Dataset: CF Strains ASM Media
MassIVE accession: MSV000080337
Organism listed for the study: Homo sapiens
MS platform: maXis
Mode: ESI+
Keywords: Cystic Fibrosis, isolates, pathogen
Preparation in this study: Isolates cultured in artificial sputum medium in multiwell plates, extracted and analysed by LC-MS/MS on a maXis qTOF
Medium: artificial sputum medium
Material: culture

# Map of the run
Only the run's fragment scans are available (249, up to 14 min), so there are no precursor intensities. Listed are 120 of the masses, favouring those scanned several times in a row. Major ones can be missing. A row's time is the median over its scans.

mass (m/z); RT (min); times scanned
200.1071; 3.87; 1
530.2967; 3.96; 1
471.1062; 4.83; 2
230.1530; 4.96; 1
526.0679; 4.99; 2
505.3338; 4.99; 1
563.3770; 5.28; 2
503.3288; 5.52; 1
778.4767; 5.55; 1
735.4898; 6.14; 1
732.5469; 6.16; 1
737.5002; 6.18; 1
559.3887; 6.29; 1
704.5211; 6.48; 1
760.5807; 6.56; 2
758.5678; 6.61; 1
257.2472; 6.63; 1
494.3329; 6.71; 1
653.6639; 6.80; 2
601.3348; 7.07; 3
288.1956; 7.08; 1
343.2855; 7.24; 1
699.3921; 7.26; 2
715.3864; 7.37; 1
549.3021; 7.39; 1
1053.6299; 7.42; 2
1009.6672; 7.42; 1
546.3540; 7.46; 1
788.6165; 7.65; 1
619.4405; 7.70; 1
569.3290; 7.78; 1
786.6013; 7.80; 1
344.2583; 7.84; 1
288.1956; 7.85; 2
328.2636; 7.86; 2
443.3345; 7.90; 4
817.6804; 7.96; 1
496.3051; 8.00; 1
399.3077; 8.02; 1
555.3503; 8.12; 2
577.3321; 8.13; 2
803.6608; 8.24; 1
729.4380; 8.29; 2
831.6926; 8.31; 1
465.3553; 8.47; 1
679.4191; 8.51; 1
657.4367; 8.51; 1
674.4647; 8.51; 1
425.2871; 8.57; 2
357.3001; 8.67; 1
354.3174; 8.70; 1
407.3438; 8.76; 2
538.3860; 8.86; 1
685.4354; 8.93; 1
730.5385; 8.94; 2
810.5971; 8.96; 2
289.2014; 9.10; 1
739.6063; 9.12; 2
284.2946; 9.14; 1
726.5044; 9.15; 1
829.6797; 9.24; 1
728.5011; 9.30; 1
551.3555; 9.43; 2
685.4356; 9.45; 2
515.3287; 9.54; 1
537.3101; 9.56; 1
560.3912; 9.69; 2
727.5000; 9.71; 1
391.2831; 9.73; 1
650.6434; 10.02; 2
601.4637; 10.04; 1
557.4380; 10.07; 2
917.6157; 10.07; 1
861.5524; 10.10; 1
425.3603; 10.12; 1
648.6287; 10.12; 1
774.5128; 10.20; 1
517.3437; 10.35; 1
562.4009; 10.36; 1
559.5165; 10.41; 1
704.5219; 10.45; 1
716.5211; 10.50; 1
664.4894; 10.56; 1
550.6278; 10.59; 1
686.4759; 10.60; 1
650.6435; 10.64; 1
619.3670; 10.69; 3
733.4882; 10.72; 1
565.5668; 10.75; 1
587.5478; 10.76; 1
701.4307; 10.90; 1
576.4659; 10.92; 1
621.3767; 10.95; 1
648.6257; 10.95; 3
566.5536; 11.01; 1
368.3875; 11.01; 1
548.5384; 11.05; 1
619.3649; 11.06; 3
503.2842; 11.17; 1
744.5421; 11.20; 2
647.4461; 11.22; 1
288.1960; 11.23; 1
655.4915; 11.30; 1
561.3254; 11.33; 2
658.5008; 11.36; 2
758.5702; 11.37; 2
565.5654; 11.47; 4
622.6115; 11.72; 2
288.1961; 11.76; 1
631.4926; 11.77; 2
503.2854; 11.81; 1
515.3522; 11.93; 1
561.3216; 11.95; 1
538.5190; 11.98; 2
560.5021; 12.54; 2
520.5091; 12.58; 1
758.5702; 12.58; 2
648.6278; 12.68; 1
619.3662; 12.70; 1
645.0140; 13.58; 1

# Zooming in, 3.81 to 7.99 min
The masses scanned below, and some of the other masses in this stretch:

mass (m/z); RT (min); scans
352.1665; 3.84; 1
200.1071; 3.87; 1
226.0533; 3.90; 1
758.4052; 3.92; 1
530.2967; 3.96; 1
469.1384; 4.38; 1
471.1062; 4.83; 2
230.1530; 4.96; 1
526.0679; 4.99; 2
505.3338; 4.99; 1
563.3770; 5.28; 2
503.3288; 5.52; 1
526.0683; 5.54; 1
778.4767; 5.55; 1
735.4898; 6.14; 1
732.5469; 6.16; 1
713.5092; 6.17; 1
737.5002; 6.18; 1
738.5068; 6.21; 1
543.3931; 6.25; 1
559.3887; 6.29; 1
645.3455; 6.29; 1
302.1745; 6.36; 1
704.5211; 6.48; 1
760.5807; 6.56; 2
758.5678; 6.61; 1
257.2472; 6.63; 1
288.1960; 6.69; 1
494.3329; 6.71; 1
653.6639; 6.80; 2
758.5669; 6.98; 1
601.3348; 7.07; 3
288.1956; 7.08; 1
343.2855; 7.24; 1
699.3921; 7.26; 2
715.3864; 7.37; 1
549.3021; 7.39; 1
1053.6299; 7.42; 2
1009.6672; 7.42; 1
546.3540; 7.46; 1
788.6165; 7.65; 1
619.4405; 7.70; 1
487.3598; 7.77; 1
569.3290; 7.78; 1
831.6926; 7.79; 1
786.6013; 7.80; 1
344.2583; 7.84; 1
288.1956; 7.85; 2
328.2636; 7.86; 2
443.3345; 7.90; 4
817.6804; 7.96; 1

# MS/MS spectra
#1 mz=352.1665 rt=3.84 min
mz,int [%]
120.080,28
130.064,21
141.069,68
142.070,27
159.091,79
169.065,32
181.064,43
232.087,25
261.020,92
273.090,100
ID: Tentatively Trp-Phe, NC(Cc1c[nH]c2ccccc12)C(=O)NC(Cc1ccccc1)C(=O)O or a related isomer (C20H21N3O3, [M+H]+). This spectrum alone may not be enough to confirm it. Confidence 0.50.
Chance of each structure for C20H21N3O3 [M+H]+: Trp-Phe, NC(Cc1c[nH]c2ccccc12)C(=O)NC(Cc1ccccc1)C(=O)O 0.50; none of these 0.50
Peak assignments: 120.080 C8H10N+; 130.064 C9H8N+; 141.069 C11H9+; 159.091 C10H11N2+; 169.065 C12H9O+; 181.064 C13H9O+; 232.087 C15H10N3+

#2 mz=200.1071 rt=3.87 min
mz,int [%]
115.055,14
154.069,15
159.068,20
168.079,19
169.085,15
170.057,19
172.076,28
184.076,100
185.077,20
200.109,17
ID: Mass differences fit C2H4 to 172.076. Formula candidates: C13H14NO+, score 0.63. Top candidate: [M+H]+ of C13H13NO. If C13H14NO+: fragments: 184.076 C12H10NO+, 172.076 C11H10NO+, 115.055 C9H7+. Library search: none.

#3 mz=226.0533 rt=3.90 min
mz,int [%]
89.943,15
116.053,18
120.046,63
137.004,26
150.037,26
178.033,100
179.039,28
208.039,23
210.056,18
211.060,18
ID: C10H12NO3S+; most likely C10H11NO3S as [M+H]+. No structure assigned. Confidence 0.75.
Peak assignments: 120.046 C7H6NO+; 137.004 C7H5OS+ (C3H7NO2 lost); 150.037 C8H8NS+ (C2H4O3 lost); 178.033 C9H8NOS+ (CH4O2 lost)

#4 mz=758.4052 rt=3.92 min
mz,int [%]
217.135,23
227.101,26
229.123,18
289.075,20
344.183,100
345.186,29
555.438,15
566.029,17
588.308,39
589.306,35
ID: C37H56N7O10+; most likely C37H55N7O10 as [M+H]+. No structure assigned. A better scan would help confirm this. Confidence 0.71.
Chance of each structure for C37H55N7O10 [M+H]+: CC(NC(=O)C(N)C(C)C)C(=O)N1CCCC1C(=O)NC(Cc1ccccc1)C(=O)N1CCCC1C(=O)NC(CCC(=O)O)C(=O)NC(C(=O)O)C(C)C (in silico) 0.16; none of these 0.84
Peak assignments: 217.135 C13H17N2O+; 229.123 C15H17O2+; 588.308 C34H42N3O6+

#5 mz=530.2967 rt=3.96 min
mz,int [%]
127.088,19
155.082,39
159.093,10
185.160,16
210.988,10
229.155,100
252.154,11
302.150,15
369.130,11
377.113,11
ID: Tentative composition C27H40N5O6+. A better scan would help confirm this. Confidence 0.81.
Chance of each structure for C27H39N5O6 [M+H]+: CCC(C)C(NC(=O)C1CCCN1C(=O)C(Cc1ccccc1)NC(=O)C1CCCN1C(=O)CN)C(=O)O 0.13; CC(C)CC(NC(=O)C1CCCN1C(=O)C(Cc1ccccc1)NC(=O)C1CCCN1C(=O)CN)C(=O)O 0.08; CC=C(NC(=O)C(C)N)C(=O)NC(Cc1ccccc1)C(=O)N1CCCC1C(=O)NC(CC(C)C)C(=O)O (in silico) 0.03; none of these 0.76
Peak assignments: 155.082 C7H11N2O2+; 229.155 C11H21N2O3+; 252.154 C9H22N3O5+; 302.150 C16H20N3O3+; 369.130 C21H21O6+

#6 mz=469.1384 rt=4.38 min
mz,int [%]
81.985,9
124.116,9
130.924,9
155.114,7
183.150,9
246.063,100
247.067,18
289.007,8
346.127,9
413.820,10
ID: Tentative composition C26H18N6NaO2+. Another ion of the same compound would help confirm this. Confidence 0.71.
Peak assignments: 246.063 C13H9N3NaO+

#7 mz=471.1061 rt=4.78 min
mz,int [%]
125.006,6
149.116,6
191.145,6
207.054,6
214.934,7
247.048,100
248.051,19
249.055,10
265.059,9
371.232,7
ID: Ion formula C26H16N4NaO4+; adduct and structure open. A better scan would help confirm this. Confidence 0.96.

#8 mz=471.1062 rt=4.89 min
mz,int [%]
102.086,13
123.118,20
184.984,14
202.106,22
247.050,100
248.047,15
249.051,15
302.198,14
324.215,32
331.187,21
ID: Tentative composition C26H16N4NaO4+. A better scan would help confirm this.

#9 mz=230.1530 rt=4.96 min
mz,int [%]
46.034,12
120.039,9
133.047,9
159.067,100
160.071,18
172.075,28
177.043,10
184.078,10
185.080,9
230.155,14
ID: C15H20NO+; most likely C15H19NO as [M+H]+. No structure assigned. Confidence 0.84. Class: Quinolines and derivatives.
Chance of each structure for C15H19NO [M+H]+: 2-hexyl-1H-quinolin-4-one, CCCCCCc1cc(=O)c2ccccc2[nH]1 (in silico) 0.11; none of these 0.89
Peak assignments: 172.075 C11H10NO+ (C4H10 lost); 230.155 precursor

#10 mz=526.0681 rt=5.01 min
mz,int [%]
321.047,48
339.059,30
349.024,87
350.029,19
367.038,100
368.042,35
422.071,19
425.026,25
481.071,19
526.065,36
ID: Formula candidates: C18H24NO13S2+, score 0.08. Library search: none.

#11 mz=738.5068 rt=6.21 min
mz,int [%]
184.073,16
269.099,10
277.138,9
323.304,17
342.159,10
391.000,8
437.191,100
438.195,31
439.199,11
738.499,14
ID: Tentative composition C41H73NO8P+. A better scan would help confirm this. Some main peaks are unassigned, so the spectrum may be mixed.

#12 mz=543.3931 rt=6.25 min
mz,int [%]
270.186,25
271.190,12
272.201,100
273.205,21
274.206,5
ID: Tentative composition C36H51N2O2+. Confidence 0.76.
Peak assignments: 270.186 C18H24NO+; 272.201 C18H26NO+

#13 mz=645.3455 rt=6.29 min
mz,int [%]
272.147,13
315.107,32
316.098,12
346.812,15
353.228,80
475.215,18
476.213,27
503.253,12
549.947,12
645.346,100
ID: Tentative composition C30H54NaO13+. A better scan would help confirm this.

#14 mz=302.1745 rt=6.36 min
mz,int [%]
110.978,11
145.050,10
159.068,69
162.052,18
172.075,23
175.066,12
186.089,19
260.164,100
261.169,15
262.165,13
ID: Tentative composition C18H24NO3+. Confidence 0.60.
Peak assignments: 172.075 C11H10NO+; 260.164 C16H22NO2+ (C2H2O lost)

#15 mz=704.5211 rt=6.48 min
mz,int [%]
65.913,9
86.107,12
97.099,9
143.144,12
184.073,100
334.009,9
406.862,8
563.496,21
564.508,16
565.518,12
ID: Tentative composition C38H75NO8P+. Confidence 0.75. Class: Glycerophospholipids.
Peak assignments: 143.144 C9H19O+; 184.073 C5H15NO4P+; 564.508 C32H71NO4P+; 565.518 C36H69O4+

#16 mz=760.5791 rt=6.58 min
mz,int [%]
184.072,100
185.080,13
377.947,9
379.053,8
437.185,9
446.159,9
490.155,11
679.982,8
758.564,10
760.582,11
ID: Tentatively the lipid PC 34:1 (C42H82NO8P, [M+H]+). A better scan would help confirm this. Confidence 0.67.
Peak assignments: 184.072 C5H15NO4P+; 185.080 C9H13O4+; 760.582 precursor

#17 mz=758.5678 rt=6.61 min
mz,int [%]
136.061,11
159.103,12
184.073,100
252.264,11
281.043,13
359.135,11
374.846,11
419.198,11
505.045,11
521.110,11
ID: PC 34:2, C42H80NO8P, [M+H]+; phosphatidylcholine by its class-specific fragments.
Peak assignments: 136.061 C4H10NO4+; 184.073 C5H15NO4P+

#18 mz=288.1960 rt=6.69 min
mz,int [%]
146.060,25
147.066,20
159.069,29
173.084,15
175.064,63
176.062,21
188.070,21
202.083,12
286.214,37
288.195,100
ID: Ion formula C18H26NO2+; adduct and structure open.

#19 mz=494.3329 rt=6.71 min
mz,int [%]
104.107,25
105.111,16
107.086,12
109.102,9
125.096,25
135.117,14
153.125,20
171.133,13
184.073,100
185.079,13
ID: By mass alone: 135.117 C10H15+, 109.102 C8H13+, 107.086 C8H11+, 104.107 C5H14NO+. Possible markers: 104.107 (choline). No confident formula. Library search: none.

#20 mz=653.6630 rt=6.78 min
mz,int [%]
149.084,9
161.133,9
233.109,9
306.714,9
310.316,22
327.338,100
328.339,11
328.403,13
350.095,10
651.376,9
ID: Tentative composition C40H85N4O2+. A better scan would help confirm this. Confidence 0.78.
Peak assignments: 161.133 C12H17+; 327.338 C20H43N2O+

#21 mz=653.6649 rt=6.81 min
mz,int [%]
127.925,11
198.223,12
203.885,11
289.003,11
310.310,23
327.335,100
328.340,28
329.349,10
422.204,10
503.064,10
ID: Tentative composition C40H85N4O2+. A better scan would help confirm this. Confidence 0.81.
Peak assignments: 198.223 C13H28N+; 310.310 C20H40NO+; 327.335 C20H43N2O+

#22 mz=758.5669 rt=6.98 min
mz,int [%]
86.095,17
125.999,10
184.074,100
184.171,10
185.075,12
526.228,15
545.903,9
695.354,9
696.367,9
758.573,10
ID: Level 3: PC 34:2 | C42H80NO8P | [M+H]+. Sum composition; the individual chains are not resolved.
Peak assignments: 184.074 C5H15NO4P+; 184.171 C11H22NO+; 758.573 precursor

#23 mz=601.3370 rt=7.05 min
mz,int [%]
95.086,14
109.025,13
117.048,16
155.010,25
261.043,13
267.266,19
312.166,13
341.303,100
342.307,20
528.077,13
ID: Tentatively the lipid LPI 18:0 (C27H53O12P, [M+H]+). Confidence 0.58.
Peak assignments: 95.086 C7H11+; 155.010 C3H8O5P+; 267.266 C18H35O+; 341.303 C21H41O3+

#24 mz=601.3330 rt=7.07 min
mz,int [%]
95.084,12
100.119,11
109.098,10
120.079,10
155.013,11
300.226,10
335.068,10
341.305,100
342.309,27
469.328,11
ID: Tentatively the lipid LPI 18:0 (C27H53O12P, [M+H]+). Confidence 0.59.
Peak assignments: 95.084 C7H11+; 341.305 C21H41O3+; 469.328 C23H50O7P+

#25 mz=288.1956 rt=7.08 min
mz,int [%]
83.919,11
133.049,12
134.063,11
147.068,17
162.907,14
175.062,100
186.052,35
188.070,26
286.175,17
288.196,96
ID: Ion formula C18H26NO2+; adduct and structure open.

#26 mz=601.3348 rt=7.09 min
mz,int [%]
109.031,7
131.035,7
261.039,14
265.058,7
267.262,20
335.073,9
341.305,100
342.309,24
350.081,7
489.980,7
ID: Likely the lipid LPI 18:0 (C27H53O12P, [M+H]+). Confidence 0.75.
Peak assignments: 131.035 C5H7O4+; 335.073 C9H20O11P+; 341.305 C21H41O3+

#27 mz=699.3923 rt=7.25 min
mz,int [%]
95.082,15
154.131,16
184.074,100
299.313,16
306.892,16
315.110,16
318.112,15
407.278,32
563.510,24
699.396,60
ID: No confident formula. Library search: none.

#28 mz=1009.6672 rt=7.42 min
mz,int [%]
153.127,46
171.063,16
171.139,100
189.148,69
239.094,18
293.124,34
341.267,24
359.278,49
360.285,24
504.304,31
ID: Tentative composition C52H97O18+. Confidence 0.71.
Peak assignments: 153.127 C10H17O+; 171.139 C10H19O2+; 189.148 C10H21O3+; 293.124 C12H21O8+; 341.267 C20H37O4+; 359.278 C20H39O5+

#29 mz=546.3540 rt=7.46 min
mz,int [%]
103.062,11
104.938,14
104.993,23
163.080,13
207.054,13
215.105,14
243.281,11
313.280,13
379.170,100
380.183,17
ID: Ion formula C26H54NNaO7P+; adduct and structure open. A better scan would help confirm this.

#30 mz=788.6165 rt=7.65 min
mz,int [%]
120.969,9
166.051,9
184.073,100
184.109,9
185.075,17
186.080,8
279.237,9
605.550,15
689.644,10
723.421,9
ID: C44H87NO8P+; most likely C44H86NO8P as [M+H]+. No structure assigned. Confidence 0.77. Class: Glycerophospholipids.
Peak assignments: 120.969 C2H2O4P+; 166.051 C8H8NO3+; 184.073 C5H15NO4P+; 184.109 C6H19NO3P+; 605.550 C39H73O4+

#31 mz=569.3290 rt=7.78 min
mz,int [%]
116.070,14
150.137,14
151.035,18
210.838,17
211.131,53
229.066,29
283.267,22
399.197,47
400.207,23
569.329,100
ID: Tentative composition C28H50NaO10+. A better scan would help confirm this.

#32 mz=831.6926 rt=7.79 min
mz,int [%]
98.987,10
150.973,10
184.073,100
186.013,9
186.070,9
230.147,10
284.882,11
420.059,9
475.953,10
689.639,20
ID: Tentatively the lipid SM 42:0;O4 (C47H97N2O8P, [M+H-H2O]+). Confidence 0.55.
Peak assignments: 184.073 C5H15NO4P+

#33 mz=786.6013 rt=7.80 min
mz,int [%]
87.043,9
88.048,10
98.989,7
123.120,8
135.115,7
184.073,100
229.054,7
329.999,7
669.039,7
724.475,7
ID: [M+H]+ of PC 36:2, C44H84NO8P (rule-based lipid annotation).
Peak assignments: 87.043 C4H7O2+; 184.073 C5H15NO4P+

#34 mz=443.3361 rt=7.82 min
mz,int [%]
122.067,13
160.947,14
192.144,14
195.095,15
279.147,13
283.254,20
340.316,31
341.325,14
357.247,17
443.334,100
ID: No confident formula. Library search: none.

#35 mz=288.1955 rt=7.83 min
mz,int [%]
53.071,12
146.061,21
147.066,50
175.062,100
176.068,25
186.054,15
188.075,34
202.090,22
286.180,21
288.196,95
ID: Ion formula C18H26NO2+; adduct and structure open.

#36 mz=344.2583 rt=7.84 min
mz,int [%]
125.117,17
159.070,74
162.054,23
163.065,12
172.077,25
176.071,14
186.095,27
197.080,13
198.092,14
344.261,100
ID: C22H34NO2+; most likely C22H33NO2 as [M+H]+. No structure assigned. Some main peaks are unassigned, so the spectrum may be mixed.

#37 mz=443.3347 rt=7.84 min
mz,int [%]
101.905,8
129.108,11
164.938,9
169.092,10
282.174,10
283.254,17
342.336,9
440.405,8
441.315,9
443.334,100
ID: No confident formula. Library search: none.

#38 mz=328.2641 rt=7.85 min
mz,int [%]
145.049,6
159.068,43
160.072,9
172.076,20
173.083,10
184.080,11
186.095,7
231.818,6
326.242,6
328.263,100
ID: C22H34NO+; most likely C22H33NO as [M+H]+. No structure assigned. Confidence 0.85. Class: Quinolines and derivatives.
Chance of each structure for C22H33NO [M+H]+: 2-Tridecyl-1H-quinolin-4-one, CCCCCCCCCCCCCc1cc(=O)c2ccccc2[nH]1 0.37; 2-dodecyl-1-methylquinolin-4-one, CCCCCCCCCCCCc1cc(=O)c2ccccc2n1C 0.03; none of these 0.60
Peak assignments: 172.076 C11H10NO+; 328.263 precursor

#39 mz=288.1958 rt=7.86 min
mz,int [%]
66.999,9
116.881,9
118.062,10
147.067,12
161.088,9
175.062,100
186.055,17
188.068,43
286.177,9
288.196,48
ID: Ion formula C18H26NO2+; adduct and structure open. Confidence 0.96. Class: Quinolines and derivatives.

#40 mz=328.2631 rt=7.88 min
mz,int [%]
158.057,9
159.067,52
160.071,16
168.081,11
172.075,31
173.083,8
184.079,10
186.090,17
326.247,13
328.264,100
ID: C22H34NO+; most likely C22H33NO as [M+H]+. No structure assigned. A better scan would help confirm this. Confidence 0.71.
Chance of each structure for C22H33NO [M+H]+: 2-Tridecyl-1H-quinolin-4-one, CCCCCCCCCCCCCc1cc(=O)c2ccccc2[nH]1 0.31; 2-dodecyl-1-methylquinolin-4-one, CCCCCCCCCCCCc1cc(=O)c2ccccc2n1C 0.05; none of these 0.64
Peak assignments: 168.081 C12H10N+; 172.075 C11H10NO+; 186.090 C12H12NO+; 328.264 precursor

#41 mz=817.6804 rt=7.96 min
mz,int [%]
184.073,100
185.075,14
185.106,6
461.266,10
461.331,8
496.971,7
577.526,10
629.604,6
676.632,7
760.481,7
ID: Tentative composition C46H94N2O7P+. Confidence 0.75.
Peak assignments: 184.073 C5H15NO4P+; 577.526 C36H69N2O3+; 676.632 C40H87NO4P+

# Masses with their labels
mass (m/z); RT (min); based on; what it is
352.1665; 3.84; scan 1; tentatively Trp-Phe or an isomer, C20H21N3O3 [M+H]+
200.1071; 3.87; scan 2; no label
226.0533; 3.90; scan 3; probably C10H11NO3S [M+H]+
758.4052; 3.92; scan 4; probably C37H55N7O10 [M+H]+
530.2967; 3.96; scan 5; tentatively C27H40N5O6+
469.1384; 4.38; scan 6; tentatively C26H18N6NaO2+
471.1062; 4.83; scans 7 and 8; probably C26H16N4NaO4+
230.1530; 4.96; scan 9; probably C15H19NO [M+H]+
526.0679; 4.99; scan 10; no label
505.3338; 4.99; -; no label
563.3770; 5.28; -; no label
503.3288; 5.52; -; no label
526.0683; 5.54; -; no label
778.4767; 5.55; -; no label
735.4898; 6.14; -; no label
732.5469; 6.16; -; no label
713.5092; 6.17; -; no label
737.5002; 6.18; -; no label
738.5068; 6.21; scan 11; tentatively C41H73NO8P+ (the spectrum may be mixed)
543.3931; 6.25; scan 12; tentatively C36H51N2O2+
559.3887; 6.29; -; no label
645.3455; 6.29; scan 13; tentatively C30H54NaO13+
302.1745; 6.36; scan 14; tentatively C18H24NO3+
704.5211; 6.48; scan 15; tentatively C38H75NO8P+
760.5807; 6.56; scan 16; tentatively PC 34:1, C42H82NO8P [M+H]+
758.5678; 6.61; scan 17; PC 34:2, C42H80NO8P [M+H]+
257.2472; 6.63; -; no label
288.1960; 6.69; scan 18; probably C18H26NO2+
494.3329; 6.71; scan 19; no label
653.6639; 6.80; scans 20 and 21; tentatively C40H85N4O2+
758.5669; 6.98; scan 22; PC 34:2, C42H80NO8P [M+H]+
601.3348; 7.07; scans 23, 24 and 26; likely LPI 18:0, C27H53O12P [M+H]+
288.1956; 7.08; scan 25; probably C18H26NO2+
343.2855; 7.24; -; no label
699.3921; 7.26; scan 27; no label
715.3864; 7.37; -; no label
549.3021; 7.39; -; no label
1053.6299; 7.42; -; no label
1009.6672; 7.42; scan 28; tentatively C52H97O18+
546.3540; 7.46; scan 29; probably C26H54NNaO7P+
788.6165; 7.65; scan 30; probably C44H86NO8P [M+H]+
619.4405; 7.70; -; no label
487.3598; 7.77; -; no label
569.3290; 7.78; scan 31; tentatively C28H50NaO10+
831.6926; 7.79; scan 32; tentatively SM 42:0;O4, C47H97N2O8P [M+H-H2O]+
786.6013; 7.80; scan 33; PC 36:2, C44H84NO8P [M+H]+
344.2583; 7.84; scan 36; probably C22H33NO2 [M+H]+ (the spectrum may be mixed)
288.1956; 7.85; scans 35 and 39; probably C18H26NO2+
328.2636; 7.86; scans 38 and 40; probably C22H33NO [M+H]+
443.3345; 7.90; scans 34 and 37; no label
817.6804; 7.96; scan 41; tentatively C46H94N2O7P+